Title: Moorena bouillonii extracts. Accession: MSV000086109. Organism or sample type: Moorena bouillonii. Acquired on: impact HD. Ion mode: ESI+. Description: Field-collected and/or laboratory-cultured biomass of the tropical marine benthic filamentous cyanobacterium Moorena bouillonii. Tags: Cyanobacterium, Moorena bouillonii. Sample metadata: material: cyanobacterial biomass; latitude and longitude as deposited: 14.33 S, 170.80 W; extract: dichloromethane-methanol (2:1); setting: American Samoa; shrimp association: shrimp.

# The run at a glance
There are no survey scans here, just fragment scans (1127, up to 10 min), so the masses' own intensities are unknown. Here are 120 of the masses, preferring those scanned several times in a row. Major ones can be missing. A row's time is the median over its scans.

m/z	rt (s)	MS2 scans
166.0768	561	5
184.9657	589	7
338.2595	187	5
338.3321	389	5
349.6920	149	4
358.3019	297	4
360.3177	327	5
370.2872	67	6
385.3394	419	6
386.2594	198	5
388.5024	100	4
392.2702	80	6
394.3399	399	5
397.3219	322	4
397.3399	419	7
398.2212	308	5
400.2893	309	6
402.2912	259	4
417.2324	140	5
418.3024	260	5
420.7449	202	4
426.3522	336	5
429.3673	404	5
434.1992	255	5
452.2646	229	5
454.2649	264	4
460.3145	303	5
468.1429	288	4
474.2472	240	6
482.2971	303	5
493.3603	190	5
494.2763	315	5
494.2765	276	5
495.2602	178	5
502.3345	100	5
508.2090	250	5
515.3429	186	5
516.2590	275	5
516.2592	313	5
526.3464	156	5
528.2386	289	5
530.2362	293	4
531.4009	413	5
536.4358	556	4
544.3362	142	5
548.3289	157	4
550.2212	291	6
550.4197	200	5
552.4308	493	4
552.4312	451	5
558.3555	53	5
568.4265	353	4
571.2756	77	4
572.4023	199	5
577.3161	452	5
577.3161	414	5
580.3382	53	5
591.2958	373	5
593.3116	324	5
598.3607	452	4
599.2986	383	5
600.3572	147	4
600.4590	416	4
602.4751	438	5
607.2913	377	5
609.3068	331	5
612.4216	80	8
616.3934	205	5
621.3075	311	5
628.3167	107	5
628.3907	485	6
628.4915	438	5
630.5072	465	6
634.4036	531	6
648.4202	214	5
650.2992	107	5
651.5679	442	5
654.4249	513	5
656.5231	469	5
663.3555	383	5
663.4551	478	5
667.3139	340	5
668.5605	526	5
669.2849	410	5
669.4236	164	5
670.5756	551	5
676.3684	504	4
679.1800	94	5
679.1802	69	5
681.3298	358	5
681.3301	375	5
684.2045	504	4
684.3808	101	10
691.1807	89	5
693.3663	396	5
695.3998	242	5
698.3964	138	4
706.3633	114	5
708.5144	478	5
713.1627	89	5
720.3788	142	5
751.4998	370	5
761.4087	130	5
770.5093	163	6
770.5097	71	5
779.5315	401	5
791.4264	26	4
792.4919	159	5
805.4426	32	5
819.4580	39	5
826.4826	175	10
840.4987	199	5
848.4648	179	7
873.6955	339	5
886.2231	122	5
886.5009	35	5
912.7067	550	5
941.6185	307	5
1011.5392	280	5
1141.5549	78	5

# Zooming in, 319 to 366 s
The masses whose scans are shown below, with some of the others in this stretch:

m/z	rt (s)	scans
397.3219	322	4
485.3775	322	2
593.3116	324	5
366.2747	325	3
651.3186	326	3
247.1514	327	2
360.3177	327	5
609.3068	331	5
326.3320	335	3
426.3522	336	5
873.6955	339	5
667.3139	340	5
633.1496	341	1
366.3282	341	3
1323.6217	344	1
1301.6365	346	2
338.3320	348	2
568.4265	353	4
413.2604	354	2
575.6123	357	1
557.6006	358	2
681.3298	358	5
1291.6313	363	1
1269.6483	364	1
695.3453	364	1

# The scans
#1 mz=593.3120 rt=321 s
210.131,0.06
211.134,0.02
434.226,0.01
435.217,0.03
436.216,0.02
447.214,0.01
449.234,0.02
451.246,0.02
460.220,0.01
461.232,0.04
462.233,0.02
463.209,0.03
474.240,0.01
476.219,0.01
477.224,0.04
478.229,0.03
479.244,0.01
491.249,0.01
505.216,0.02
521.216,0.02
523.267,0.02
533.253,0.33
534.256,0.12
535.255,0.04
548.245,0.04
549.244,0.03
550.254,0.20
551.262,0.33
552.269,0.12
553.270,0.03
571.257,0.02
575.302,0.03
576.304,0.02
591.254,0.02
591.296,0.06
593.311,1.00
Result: Tentative formulas, best first: C27H49N2O10S+ 0.26.

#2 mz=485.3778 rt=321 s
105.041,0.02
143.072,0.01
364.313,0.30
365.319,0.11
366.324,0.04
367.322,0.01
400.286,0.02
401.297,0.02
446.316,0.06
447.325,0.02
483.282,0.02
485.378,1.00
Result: Tentative formulas, best first: C35H49O+ 0.35.

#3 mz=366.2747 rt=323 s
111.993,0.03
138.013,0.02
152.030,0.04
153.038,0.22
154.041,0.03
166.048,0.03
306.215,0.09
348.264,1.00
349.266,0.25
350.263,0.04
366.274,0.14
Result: Losses from the precursor: H2O to 348.264. Tentative formulas, best first: C20H36N3O3+ 0.46.

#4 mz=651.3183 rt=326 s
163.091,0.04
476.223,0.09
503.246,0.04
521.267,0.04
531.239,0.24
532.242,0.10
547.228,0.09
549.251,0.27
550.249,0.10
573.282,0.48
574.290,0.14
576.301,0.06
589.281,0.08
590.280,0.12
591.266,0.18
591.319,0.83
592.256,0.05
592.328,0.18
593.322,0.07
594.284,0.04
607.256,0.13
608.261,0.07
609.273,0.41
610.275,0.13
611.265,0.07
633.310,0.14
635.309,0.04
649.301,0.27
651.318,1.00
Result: C38H43N4O6+; most likely C38H42N4O6 as [M+H]+. No structure assigned. A better scan would help confirm this.
Peaks: 476.223 = C32H30NO3+ loss of C6H13N3O3; 531.239 = C33H31N4O3+ loss of C5H12O3; 547.228 = C37H29N3O2+•; 549.251 = C33H33N4O4+ loss of C5H10O2; 550.249 = C37H32N3O2+; 573.282 = C33H39N3O6+•; 574.290 = C33H40N3O6+ loss of C5H3N; 589.281 = C36H37N4O4+ loss of C2H6O2; 590.280 = C37H38N2O5+•; 594.284 = C37H40NO6+ loss of CH3N3; 607.256 = C35H35N4O6+ loss of C3H8; 609.273 = C35H37N4O6+ loss of C3H6; 651.318 = C38H43N4O6+ (precursor)

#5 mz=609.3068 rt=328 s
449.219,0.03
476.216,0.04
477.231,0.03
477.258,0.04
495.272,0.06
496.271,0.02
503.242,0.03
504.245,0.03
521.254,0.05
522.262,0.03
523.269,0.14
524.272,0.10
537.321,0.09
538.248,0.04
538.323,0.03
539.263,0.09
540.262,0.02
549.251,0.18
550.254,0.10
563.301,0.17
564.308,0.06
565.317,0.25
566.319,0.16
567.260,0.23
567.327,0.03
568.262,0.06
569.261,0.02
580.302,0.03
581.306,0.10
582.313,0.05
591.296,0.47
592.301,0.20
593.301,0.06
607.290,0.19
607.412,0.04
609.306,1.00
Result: Level 4: C29H37FN10O4 | [M+H]+.
Peaks: 504.245 = C25H30N9O3+ loss of C4H8FNO; 522.262 = C27H33FN7O3+ loss of C2H5N3O; 524.272 = C25H34N9O4+ loss of C4H4FN; 537.321 = C27H38FN10O+ loss of C2O3; 538.248 = C29H29FN9O+; 549.251 = C28H32FN7O4+•; 550.254 = C26H31FN10O3+•; 563.301 = C28H36FN10O2+ loss of CH2O2; 564.308 = C28H37FN10O2+•; 565.317 = C28H38FN10O2+ loss of CO2; 567.260 = C26H32FN10O4+ loss of C3H6; 591.296 = C29H36FN10O3+ loss of H2O; 609.306 = C29H38FN10O4+ (precursor)

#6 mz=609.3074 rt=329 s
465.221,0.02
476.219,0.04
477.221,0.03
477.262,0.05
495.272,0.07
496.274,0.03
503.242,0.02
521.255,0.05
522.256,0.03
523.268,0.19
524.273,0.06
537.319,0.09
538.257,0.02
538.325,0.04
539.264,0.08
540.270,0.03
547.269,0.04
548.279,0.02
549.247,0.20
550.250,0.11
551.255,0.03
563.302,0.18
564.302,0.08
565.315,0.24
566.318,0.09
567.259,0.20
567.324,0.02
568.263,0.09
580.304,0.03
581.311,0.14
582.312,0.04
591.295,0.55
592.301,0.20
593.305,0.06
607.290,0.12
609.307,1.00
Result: C35H45O9+ fits the precursor's mass; [M+H]+ of C35H44O9. Structure not assigned.
Peaks: 477.262 = C30H37O5+ loss of C5H8O4; 503.242 = C31H35O6+ loss of C4H10O3; 521.255 = C31H37O7+ loss of C4H8O2; 523.268 = C31H39O7+ loss of C4H6O2; 539.264 = C31H39O8+ loss of C4H6O; 547.269 = C33H39O7+ loss of C2H6O2; 549.247 = C32H37O8+ loss of C3H8O; 563.302 = C34H43O7+ loss of CH2O2; 565.315 = C34H45O7+ loss of CO2; 567.259 = C32H39O9+ loss of C3H6; 581.311 = C34H45O8+ loss of CO; 591.295 = C35H43O8+ loss of H2O; 609.307 = C35H45O9+ (precursor)

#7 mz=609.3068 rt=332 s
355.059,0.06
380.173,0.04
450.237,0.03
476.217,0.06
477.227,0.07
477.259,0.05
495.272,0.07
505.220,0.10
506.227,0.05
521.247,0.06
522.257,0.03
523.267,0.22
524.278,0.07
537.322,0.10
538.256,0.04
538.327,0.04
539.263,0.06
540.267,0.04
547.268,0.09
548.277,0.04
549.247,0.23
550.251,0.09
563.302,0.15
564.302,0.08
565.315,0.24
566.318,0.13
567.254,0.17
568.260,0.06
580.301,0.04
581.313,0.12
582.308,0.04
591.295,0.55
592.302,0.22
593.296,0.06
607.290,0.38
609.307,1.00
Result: Formula only (level 4): C29H37FN10O4, [M+H]+.
Peaks: 355.059 = C15H8FN6O4+; 505.220 = C24H27N9O4+•; 506.227 = C24H28N9O4+ loss of C5H10FN; 522.257 = C25H32N9O4+ loss of C4H6FN; 523.267 = C28H31N10O+; 524.278 = C27H35FN7O3+ loss of C2H3N3O; 537.322 = C27H38FN10O+ loss of C2O3; 547.268 = C27H32FN10O2+ loss of C2H6O2; 549.247 = C26H30FN10O3+ loss of C3H8O; 563.302 = C28H36FN10O2+ loss of CH2O2; 564.302 = C28H38N9O4+ loss of CFN; 565.315 = C28H38FN10O2+ loss of CO2; 591.295 = C29H36FN10O3+ loss of H2O; 592.302 = C29H37FN10O3+•; 609.307 = C29H38FN10O4+ (precursor)

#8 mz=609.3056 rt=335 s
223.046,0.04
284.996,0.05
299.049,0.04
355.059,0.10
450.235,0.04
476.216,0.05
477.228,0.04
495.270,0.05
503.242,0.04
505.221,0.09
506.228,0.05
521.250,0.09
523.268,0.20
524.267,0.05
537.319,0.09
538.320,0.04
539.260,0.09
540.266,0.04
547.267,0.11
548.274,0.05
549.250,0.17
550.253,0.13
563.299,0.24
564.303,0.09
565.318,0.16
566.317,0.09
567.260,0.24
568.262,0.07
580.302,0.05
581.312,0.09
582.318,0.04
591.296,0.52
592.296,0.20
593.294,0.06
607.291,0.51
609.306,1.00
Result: Losses from the precursor: CH2O2 to 563.299. Tentative formulas, best first: C34H42N4NaO5+ 0.14.

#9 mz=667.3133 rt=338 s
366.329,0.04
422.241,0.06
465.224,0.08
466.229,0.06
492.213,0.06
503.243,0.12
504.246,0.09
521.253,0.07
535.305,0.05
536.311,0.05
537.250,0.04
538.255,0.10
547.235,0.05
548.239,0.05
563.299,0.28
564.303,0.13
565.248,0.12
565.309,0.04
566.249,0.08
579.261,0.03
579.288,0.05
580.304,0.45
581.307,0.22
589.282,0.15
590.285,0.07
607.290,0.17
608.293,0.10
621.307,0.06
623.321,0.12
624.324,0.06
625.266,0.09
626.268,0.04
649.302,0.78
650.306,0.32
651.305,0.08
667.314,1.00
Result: Ion formula probably C38H43N4O7+.
Peaks: 492.213 = C27H30N3O6+ loss of C11H13NO; 537.250 = C32H33N4O4+ loss of C6H10O3; 538.255 = C29H36N3O7+ loss of C9H7N; 547.235 = C33H31N4O4+ loss of C5H12O3; 548.239 = C30H34N3O7+ loss of C8H9N; 565.248 = C35H35NO6+•; 589.282 = C36H37N4O4+ loss of C2H6O3; 607.290 = C36H39N4O5+ loss of C2H4O2; 621.307 = C37H41N4O5+ loss of CH2O2; 623.321 = C37H43N4O5+ loss of CO2; 625.266 = C35H37N4O7+ loss of C3H6; 649.302 = C38H41N4O6+ loss of H2O; 667.314 = C38H43N4O7+ (precursor)

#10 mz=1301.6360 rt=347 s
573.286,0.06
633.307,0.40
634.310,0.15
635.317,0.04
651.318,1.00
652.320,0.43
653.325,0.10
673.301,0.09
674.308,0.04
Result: Ion formula probably C76H85N8O12+. This ion alone may not settle the call. Much of the strong signal is not assigned to this ion.

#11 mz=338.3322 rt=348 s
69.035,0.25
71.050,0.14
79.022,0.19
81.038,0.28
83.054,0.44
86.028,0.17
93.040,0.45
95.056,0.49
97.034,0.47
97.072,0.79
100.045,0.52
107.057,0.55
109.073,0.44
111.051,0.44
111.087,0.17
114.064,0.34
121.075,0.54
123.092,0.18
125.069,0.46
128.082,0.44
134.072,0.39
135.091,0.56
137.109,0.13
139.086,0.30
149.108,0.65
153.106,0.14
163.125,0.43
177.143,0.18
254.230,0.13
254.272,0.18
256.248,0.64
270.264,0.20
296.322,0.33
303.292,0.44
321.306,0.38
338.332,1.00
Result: Losses from the precursor: NH3 to 321.306, C2H2O to 296.322. By mass alone: 135.091 C8H11N2+, 128.082 C5H10N3O+.

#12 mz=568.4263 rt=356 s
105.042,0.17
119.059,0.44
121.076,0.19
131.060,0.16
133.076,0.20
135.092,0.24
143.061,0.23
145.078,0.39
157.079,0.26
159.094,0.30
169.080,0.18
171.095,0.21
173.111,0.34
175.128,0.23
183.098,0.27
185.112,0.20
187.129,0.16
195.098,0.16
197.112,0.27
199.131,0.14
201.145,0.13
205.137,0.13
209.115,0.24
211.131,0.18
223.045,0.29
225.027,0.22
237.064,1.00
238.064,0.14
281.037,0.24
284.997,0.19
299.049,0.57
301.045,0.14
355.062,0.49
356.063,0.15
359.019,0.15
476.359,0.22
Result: By mass alone: 143.061 C9H7N2+, 135.092 C8H11N2+, 133.076 C8H9N2+, 121.076 C7H9N2+.

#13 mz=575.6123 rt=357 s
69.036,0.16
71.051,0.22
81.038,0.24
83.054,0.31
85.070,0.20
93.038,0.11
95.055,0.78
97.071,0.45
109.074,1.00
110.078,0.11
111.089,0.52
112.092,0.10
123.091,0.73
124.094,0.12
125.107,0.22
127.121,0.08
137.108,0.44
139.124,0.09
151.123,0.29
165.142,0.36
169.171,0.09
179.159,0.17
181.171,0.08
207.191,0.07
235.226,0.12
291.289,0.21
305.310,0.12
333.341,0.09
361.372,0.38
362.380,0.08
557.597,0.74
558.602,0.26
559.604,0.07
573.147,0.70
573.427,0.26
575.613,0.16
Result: By mass alone: 151.123 C9H15N2+, 137.108 C8H13N2+, 125.107 C7H13N2+.

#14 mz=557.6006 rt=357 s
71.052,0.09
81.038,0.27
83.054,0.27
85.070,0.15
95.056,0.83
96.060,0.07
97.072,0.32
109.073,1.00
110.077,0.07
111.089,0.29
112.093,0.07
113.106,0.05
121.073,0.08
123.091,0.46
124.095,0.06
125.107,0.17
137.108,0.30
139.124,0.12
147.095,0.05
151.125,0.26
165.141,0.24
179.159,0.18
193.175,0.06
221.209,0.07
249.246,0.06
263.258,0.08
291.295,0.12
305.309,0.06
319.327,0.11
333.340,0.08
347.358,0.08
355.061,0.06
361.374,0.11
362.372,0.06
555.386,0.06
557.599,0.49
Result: By mass alone: 139.124 C8H15N2+, 125.107 C7H13N2+.

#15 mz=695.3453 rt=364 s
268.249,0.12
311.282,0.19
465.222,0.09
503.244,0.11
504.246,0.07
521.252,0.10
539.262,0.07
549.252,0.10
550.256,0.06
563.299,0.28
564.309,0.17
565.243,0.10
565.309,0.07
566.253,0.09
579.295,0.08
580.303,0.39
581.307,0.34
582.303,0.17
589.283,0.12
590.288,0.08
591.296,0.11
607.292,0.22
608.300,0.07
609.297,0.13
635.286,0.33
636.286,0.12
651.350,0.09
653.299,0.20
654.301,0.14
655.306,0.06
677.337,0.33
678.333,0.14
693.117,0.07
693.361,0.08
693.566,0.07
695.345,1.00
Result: Ion formula probably C40H47N4O7+. A better scan would help confirm this.
Peaks: 504.246 = C38H32O+•; 521.252 = C31H37O7+ loss of C9H10N4; 539.262 = C29H37N3O7+•; 550.256 = C30H36N3O7+ loss of C10H11N; 563.299 = C34H43O7+ loss of C6H4N4; 565.243 = C33H33N4O5+ loss of C7H14O2; 565.309 = C39H39N3O+•; 566.253 = C35H36NO6+ loss of C5H11N3O; 582.303 = C31H42N4O7+•; 590.288 = C33H40N3O7+ loss of C7H7N; 591.296 = C36H39N4O4+ loss of C4H8O3; 607.292 = C36H39N4O5+ loss of C4H8O2; 608.300 = C38H42NO6+ loss of C2H5N3O; 609.297 = C37H41N2O6+ loss of C3H6N2O; 635.286 = C37H39N4O6+ loss of C3H8O; 653.299 = C37H41N4O7+ loss of C3H6; 695.345 = C40H47N4O7+ (precursor)

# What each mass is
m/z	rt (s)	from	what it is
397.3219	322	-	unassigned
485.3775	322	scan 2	unassigned
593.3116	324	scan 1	unassigned
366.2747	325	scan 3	unassigned
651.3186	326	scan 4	probably C38H42N4O6 [M+H]+
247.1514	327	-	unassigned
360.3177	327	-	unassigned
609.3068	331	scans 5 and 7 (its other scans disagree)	probably C29H37FN10O4 [M+H]+
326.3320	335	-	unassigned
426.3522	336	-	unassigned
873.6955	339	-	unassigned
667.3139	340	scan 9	tentatively C38H43N4O7+
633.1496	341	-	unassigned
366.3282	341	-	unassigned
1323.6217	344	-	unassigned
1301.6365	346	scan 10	tentatively C76H85N8O12+ (the spectrum may be mixed)
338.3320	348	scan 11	unassigned
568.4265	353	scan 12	unassigned
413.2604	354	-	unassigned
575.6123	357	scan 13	unassigned
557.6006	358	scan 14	unassigned
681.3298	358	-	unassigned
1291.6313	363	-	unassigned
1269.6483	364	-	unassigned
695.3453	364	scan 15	tentatively C40H47N4O7+